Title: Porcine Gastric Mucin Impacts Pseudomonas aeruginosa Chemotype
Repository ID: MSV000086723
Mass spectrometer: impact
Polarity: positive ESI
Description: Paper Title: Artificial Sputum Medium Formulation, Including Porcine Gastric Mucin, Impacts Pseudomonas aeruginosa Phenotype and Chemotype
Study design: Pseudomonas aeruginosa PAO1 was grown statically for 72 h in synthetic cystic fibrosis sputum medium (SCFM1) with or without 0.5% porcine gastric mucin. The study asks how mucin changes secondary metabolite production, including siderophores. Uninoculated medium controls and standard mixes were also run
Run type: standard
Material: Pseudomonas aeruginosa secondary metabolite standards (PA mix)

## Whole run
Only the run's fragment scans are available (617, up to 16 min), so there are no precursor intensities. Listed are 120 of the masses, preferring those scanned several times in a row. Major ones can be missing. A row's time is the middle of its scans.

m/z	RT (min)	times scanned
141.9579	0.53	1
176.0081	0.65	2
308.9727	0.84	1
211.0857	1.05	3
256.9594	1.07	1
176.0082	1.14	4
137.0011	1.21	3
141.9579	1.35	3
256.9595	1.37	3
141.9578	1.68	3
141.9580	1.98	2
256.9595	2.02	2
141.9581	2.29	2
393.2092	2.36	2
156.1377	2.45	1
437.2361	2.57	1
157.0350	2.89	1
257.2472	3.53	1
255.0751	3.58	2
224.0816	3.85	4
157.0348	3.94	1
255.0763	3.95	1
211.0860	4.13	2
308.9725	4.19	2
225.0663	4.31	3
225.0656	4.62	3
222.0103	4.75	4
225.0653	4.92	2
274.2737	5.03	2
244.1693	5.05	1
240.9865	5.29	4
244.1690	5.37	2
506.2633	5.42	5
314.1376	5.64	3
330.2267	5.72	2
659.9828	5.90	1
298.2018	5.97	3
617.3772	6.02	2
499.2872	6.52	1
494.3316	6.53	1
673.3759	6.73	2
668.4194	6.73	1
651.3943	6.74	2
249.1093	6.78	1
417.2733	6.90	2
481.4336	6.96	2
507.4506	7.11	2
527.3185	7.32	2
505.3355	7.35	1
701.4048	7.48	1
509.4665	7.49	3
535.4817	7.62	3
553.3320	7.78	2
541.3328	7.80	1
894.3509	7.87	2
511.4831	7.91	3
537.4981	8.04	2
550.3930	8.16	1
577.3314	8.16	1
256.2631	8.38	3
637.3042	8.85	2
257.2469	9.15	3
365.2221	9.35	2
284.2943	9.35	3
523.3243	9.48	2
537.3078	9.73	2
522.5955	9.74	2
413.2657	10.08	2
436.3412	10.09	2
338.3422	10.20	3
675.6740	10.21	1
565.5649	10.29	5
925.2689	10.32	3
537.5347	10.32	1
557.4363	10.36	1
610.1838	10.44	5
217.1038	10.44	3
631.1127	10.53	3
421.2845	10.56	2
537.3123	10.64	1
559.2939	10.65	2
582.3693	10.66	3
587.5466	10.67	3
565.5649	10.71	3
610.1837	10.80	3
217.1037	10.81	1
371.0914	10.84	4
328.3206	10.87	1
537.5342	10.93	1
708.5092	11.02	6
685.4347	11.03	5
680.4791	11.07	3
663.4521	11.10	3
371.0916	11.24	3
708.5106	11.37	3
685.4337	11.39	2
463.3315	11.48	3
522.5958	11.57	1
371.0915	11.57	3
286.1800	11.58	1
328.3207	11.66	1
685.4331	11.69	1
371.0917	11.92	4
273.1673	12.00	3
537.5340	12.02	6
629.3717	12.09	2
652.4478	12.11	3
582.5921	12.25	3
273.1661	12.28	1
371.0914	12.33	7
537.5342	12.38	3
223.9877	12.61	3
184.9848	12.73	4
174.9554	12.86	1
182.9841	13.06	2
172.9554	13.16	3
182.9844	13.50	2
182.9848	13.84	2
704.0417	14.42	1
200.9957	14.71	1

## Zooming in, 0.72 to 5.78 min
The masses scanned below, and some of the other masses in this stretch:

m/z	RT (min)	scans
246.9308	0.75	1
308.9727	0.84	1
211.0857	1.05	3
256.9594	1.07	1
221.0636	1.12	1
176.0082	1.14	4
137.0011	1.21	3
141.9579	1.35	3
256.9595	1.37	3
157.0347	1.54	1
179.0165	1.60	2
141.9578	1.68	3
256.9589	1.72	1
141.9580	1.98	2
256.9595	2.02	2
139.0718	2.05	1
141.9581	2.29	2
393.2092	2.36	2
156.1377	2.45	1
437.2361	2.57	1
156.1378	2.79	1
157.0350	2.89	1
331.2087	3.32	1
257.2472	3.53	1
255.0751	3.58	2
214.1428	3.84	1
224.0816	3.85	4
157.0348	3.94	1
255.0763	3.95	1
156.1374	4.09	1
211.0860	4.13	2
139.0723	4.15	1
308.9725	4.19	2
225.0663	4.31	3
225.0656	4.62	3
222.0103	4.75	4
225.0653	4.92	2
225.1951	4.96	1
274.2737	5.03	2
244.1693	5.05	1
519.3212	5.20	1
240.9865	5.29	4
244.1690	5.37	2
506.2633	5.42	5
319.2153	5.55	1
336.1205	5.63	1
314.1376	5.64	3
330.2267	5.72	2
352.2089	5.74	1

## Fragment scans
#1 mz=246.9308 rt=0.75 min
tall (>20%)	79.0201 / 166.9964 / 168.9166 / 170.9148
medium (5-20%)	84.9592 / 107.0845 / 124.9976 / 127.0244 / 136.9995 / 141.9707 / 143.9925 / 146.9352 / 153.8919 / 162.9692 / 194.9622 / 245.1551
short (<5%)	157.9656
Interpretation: Reads as inorganic or metal-containing ion. Estimated probability 0.80.

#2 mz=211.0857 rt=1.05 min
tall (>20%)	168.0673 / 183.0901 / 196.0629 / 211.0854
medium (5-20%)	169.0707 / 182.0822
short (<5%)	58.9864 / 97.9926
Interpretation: [M+H]+, C13H10N2O, Cn1c2cccc(=O)c-2nc2ccccc21, Pyocyanin [level 2]. Compound class: Organoheterocyclic compounds > Diazanaphthalenes.
Peaks:
- m/z 211.0854 C13H11N2O+ precursor
- m/z 183.0901 C12H11N2+ loss of CO

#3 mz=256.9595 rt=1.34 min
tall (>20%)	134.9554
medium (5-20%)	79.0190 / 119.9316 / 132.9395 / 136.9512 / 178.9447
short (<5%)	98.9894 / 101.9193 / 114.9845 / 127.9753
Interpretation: Reads as inorganic or metal-containing ion. Estimated probability 0.80.

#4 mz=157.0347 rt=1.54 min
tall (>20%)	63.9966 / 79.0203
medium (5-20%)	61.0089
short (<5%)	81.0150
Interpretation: Composition C4H13O2S2+; not identified further. Estimated probability 0.98.
Peaks:
- m/z 79.0203 C2H7OS+ loss of C2H6OS

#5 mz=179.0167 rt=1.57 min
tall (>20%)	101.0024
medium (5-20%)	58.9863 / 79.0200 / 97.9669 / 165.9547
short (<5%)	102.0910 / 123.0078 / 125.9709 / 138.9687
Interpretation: Composition C4H12NaO2S2+; not identified further. Another ion of the same compound would help confirm this. Estimated probability 0.96.
Peaks:
- m/z 101.0024 C2H6NaOS+ loss of C2H6OS
- m/z 79.0200 C2H7OS+ loss of C2H5NaOS

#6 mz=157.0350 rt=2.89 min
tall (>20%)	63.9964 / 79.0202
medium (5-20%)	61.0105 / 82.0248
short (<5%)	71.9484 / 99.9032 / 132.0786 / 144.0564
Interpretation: Composition C4H13O2S2+; not identified further. Estimated probability 0.98.
Peaks:
- m/z 79.0202 C2H7OS+ loss of C2H6OS
- m/z 61.0105 C2H5S+

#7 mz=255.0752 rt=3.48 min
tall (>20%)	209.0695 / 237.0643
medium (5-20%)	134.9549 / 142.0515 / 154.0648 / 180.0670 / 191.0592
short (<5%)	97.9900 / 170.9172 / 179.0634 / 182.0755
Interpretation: Ion C14H11N2O3+, likely [M+H]+ of C14H10N2O3; structure open. Estimated probability 0.93.
Peaks:
- m/z 237.0643 C14H9N2O2+ loss of H2O
- m/z 209.0695 C13H9N2O+ loss of CH2O2
- m/z 191.0592 C13H7N2+ loss of CH2O2 + H2O
- m/z 154.0648 C11H8N+

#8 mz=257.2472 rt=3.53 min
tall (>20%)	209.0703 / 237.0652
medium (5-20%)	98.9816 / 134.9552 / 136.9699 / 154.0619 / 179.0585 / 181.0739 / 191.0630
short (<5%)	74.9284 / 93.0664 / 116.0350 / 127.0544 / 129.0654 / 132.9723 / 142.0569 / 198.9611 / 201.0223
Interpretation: Ion formula probably C16H33O2+. Some main peaks are unassigned, so the spectrum may be mixed.

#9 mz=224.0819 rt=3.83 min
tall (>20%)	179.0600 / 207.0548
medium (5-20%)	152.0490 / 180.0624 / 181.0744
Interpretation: C13H9N3O, seen as [M+H]+; assigned to phenazine-1-carboxamide, NC(=O)c1cccc2nc3ccccc3nc12. Estimated probability 0.94. Class: Diazanaphthalenes.
Chance of each structure for C13H9N3O [M+H]+:
- 0.94 phenazine-1-carboxamide, NC(=O)c1cccc2nc3ccccc3nc12
- 0.06 not listed
Peaks:
- m/z 207.0548 C13H7N2O+ loss of NH3
- m/z 181.0744 C12H9N2+ loss of HNCO
- m/z 179.0600 C12H7N2+ loss of CH3NO
- m/z 152.0490 C11H6N+ loss of C2H4N2O

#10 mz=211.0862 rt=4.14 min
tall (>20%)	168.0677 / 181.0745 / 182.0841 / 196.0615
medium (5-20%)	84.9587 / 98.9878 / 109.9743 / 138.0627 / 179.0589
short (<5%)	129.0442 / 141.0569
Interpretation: Ion C13H11N2O+, likely [M+H]+ of C13H10N2O; structure open. Estimated probability 0.96. Class: Diazanaphthalenes.
Chance of each structure for C13H10N2O [M+H]+:
- 0.22 1-Methoxyphenazine, COc1cccc2nc3ccccc3nc12
- 0.06 Pyocyanin, C[n+]1c2ccccc2nc2c([O-])cccc21
- 0.04 2-Methoxyphenazine, COc1ccc2nc3ccccc3nc2c1
- 0.68 not listed
Peaks:
- m/z 181.0745 C12H9N2+ loss of CH2O
- m/z 179.0589 C12H7N2+ loss of CH4O

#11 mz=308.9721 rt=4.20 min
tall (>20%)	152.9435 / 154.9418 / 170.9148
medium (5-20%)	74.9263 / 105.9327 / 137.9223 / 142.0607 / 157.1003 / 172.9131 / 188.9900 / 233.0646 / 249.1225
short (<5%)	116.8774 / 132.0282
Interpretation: Reads as inorganic or metal-containing ion. Estimated probability 0.80.

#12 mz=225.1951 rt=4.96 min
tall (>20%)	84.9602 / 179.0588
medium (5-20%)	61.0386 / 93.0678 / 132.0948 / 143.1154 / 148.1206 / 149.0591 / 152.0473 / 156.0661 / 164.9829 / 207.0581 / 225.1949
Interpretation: Ion formula probably C13H25N2O+. Some main peaks are unassigned, so the spectrum may be mixed.

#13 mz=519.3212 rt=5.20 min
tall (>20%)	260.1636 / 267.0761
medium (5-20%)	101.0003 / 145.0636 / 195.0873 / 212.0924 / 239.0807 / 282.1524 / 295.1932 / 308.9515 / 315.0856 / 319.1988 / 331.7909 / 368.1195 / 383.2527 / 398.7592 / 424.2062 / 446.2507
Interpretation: Tentatively 2-heptyl-3-hydroxy-4(1H)-Quinolone, CCCCCCCc1nc2ccccc2c(O)c1O or a related isomer (C16H21NO2, [2M+H]+). Another ion of the same compound would help confirm this. Estimated probability 0.51.
Peaks:
- m/z 319.1988 C18H27N2O3+
- m/z 267.0761 C15H11N2O3+
- m/z 260.1636 C16H22NO2+
- m/z 239.0807 C14H11N2O2+
- m/z 212.0924 C10H14NO4+
- m/z 145.0636 C10H9O+

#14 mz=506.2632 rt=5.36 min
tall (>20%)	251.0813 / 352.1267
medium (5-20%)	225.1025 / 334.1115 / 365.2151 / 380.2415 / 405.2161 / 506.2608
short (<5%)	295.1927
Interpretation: Ion formula probably C29H36N3O5+. Estimated probability 0.60.
Peaks:
- m/z 506.2608 C29H36N3O5+ precursor
- m/z 405.2161 C25H29N2O3+
- m/z 352.1267 C19H18N3O4+
- m/z 251.0813 C15H11N2O2+
- m/z 225.1025 C14H13N2O+

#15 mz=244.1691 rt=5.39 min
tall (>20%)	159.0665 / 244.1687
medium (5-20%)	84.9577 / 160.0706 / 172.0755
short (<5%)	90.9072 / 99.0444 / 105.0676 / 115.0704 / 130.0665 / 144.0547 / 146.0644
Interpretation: Ion C16H22NO+, likely [M+H]+ of C16H21NO; structure open. Estimated probability 0.90. Class: Quinolines and derivatives. A better scan would help confirm this.
Chance of each structure for C16H21NO [M+H]+:
- 0.44 HHQ, CCCCCCCc1cc(=O)c2ccccc2[nH]1
- 0.03 2-(5-methylhexyl)-1H-quinolin-4-one, CC(C)CCCCc1cc(=O)c2ccccc2[nH]1
- 0.53 not listed
Peaks:
- m/z 244.1687 C16H22NO+ precursor
- m/z 172.0755 C11H10NO+ loss of C5H12

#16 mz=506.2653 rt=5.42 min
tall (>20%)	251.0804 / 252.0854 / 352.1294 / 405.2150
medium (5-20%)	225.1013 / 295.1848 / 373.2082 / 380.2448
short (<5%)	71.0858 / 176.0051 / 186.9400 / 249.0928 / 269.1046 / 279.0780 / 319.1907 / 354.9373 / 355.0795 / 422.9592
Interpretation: Ion formula probably C29H36N3O5+. Estimated probability 0.60.
Peaks:
- m/z 405.2150 C25H29N2O3+
- m/z 373.2082 C21H29N2O4+
- m/z 352.1294 C19H18N3O4+
- m/z 251.0804 C15H11N2O2+
- m/z 225.1013 C14H13N2O+
- m/z 71.0858 C5H11+

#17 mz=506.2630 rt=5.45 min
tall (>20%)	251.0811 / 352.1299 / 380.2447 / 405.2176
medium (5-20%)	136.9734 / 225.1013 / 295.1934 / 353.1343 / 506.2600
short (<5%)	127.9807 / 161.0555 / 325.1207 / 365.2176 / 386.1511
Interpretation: Ion formula probably C29H36N3O5+. Estimated probability 0.60.
Peaks:
- m/z 506.2600 C29H36N3O5+ precursor
- m/z 405.2176 C25H29N2O3+
- m/z 352.1299 C19H18N3O4+
- m/z 251.0811 C15H11N2O2+
- m/z 225.1013 C14H13N2O+

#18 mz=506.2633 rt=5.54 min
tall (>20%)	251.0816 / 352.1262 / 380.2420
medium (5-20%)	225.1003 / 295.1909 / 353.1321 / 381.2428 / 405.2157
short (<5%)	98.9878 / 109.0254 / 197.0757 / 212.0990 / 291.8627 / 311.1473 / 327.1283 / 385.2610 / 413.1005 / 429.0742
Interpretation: Ion formula probably C29H36N3O5+. Estimated probability 0.60.
Peaks:
- m/z 405.2157 C25H29N2O3+
- m/z 352.1262 C19H18N3O4+
- m/z 295.1909 C17H27O4+
- m/z 251.0816 C15H11N2O2+
- m/z 225.1003 C14H13N2O+

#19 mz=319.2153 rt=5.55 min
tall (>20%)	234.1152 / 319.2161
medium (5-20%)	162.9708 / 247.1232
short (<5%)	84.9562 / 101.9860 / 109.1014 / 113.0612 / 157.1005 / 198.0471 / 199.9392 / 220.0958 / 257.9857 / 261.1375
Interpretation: Ion C22H27N2+, likely [M+H]+ of C22H26N2; structure open. Estimated probability 0.73.
Peaks:
- m/z 319.2161 C22H27N2+ precursor
- m/z 261.1375 C18H17N2+ loss of C4H10
- m/z 247.1232 C17H15N2+ loss of C5H12
- m/z 157.1005 C12H13+
- m/z 109.1014 C8H13+

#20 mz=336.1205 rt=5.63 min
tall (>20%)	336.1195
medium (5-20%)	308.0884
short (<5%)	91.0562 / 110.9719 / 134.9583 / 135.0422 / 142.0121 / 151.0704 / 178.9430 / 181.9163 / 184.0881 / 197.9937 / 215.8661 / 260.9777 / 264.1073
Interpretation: Ion formula probably C18H19NNaO4+. Estimated probability 0.61.
Peaks:
- m/z 336.1195 C18H19NNaO4+ precursor
- m/z 308.0884 C16H15NNaO4+ loss of C2H4
- m/z 142.0121 C5H4NO4+
- m/z 135.0422 C6H8NaO2+

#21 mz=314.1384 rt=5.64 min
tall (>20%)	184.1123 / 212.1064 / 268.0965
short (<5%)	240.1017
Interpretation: [M+H]+ of C18H19NO4, probably Coumarin 314, CCOC(=O)c1cc2cc3c4c(c2oc1=O)CCCN4CCC3. Estimated probability 0.89. Class: Coumarins and derivatives.
Chance of each structure for C18H19NO4 [M+H]+:
- 0.89 Coumarin 314, CCOC(=O)c1cc2cc3c4c(c2oc1=O)CCCN4CCC3
- 0.11 not listed
Peaks:
- m/z 268.0965 C16H14NO3+ loss of C2H6O
- m/z 240.1017 C15H14NO2+ from *c1cc2cc3c4c(c2oc1=O)CCCN4CCC3
- m/z 212.1064 C14H14NO+
- m/z 184.1123 C13H14N+

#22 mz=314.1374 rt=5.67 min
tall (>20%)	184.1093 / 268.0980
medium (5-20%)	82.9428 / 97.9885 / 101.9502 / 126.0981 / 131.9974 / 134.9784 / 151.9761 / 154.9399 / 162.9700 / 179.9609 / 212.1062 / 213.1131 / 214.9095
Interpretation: [M+H]+ of C18H19NO4, probably Coumarin 314, CCOC(=O)c1cc2cc3c4c(c2oc1=O)CCCN4CCC3. Estimated probability 0.84.
Chance of each structure for C18H19NO4 [M+H]+:
- 0.84 Coumarin 314, CCOC(=O)c1cc2cc3c4c(c2oc1=O)CCCN4CCC3
- 0.16 not listed
Peaks:
- m/z 268.0980 C16H14NO3+ loss of C2H6O
- m/z 212.1062 C14H14NO+

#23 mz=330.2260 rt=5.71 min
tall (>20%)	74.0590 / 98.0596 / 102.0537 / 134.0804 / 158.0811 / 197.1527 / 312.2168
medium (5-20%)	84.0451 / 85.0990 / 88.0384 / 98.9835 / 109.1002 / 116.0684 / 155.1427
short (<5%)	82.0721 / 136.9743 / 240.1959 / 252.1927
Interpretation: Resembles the [M+H]+ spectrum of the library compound (CCCCCCCCCC(=O)CC(=O)NC(CCO)C(=O)O, m/z 316.2118); the precursor differs by +CH2. (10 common, 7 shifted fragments) That gives C17H31NO5 ([M+H]+). Most simply one more CH2 (methylated form or homolog), position undetermined. The link is tentative.
Peaks:
- m/z 312.2168 C17H30NO4+ loss of H2O
- m/z 240.1959 C14H26NO2+ loss of C3H6O3
- m/z 197.1527 C12H21O2+
- m/z 158.0811 C7H12NO3+
- m/z 155.1427 C10H19O+
- m/z 134.0804 C5H12NO3+
- m/z 109.1002 C8H13+
- m/z 102.0537 C4H8NO2+
- m/z 98.0596 C5H8NO+
- m/z 88.0384 C3H6NO2+
- m/z 84.0451 C4H6NO+
- m/z 74.0590 C3H8NO+

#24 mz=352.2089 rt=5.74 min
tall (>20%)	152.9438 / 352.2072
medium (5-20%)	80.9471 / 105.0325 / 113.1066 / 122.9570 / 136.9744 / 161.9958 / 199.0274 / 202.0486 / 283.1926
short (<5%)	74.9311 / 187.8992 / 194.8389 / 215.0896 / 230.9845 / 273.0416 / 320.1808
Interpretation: Elutes with scan 23, and the two masses fit one molecule, C17H31NO5, as [M+H]+ there and [M+Na]+ here. So this ion is probably C17H31NNaO5+.

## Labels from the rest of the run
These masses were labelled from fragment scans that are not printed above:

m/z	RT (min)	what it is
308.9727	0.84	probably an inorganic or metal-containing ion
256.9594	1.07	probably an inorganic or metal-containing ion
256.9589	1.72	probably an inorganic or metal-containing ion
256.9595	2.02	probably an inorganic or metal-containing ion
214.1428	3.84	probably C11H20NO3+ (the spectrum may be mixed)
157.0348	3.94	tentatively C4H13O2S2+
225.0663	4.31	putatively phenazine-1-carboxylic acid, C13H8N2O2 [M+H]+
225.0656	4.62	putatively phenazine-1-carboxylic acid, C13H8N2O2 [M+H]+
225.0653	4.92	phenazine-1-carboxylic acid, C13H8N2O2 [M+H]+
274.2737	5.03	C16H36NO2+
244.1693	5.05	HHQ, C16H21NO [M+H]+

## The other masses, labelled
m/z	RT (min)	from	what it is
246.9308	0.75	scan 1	probably an inorganic or metal-containing ion
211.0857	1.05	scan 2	putatively Pyocyanin, C13H10N2O [M+H]+
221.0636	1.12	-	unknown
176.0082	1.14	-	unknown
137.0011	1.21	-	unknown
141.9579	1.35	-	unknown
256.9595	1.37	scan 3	probably an inorganic or metal-containing ion
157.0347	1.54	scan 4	C4H13O2S2+
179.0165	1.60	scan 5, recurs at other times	probably C4H12NaO2S2+ (perhaps background, or a peak's tail)
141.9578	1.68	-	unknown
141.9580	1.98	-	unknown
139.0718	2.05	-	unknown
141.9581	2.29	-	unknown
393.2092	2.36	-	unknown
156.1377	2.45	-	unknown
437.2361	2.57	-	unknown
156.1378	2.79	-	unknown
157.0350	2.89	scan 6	C4H13O2S2+
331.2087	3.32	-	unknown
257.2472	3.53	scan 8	tentatively C16H33O2+ (the spectrum may be mixed)
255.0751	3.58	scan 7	probably C14H10N2O3 [M+H]+
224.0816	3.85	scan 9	phenazine-1-carboxamide, C13H9N3O [M+H]+
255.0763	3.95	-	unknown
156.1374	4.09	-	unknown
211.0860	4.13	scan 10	probably C13H10N2O [M+H]+
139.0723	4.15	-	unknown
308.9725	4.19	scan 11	probably an inorganic or metal-containing ion
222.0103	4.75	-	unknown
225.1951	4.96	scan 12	tentatively C13H25N2O+ (the spectrum may be mixed)
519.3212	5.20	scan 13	tentatively 2-heptyl-3-hydroxy-4(1H)-Quinolone or an isomer, C16H21NO2 [2M+H]+
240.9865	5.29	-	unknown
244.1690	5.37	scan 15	probably C16H21NO [M+H]+
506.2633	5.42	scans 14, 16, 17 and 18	tentatively C29H36N3O5+
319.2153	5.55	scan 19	probably C22H26N2 [M+H]+
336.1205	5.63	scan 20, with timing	probably [M+Na]+ of the molecule that gives 314.1376 (likely Coumarin 314), usually a lab contaminant
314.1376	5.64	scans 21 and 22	likely Coumarin 314, C18H19NO4 [M+H]+, usually a lab contaminant
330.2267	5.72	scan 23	probably C17H31NO5 [M+H]+
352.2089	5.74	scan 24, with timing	probably [M+Na]+ of the molecule that gives 330.2267 (C17H31NO5)

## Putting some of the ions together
- At 5.64 min, 2 masses probably come from one molecule, likely Coumarin 314 (C18H19NO4), usually a lab contaminant: 314.1376 [M+H]+ and 336.1205 [M+Na]+.
- At 5.72 min, 2 masses probably come from one molecule, C17H31NO5: 330.2267 [M+H]+ and 352.2089 [M+Na]+.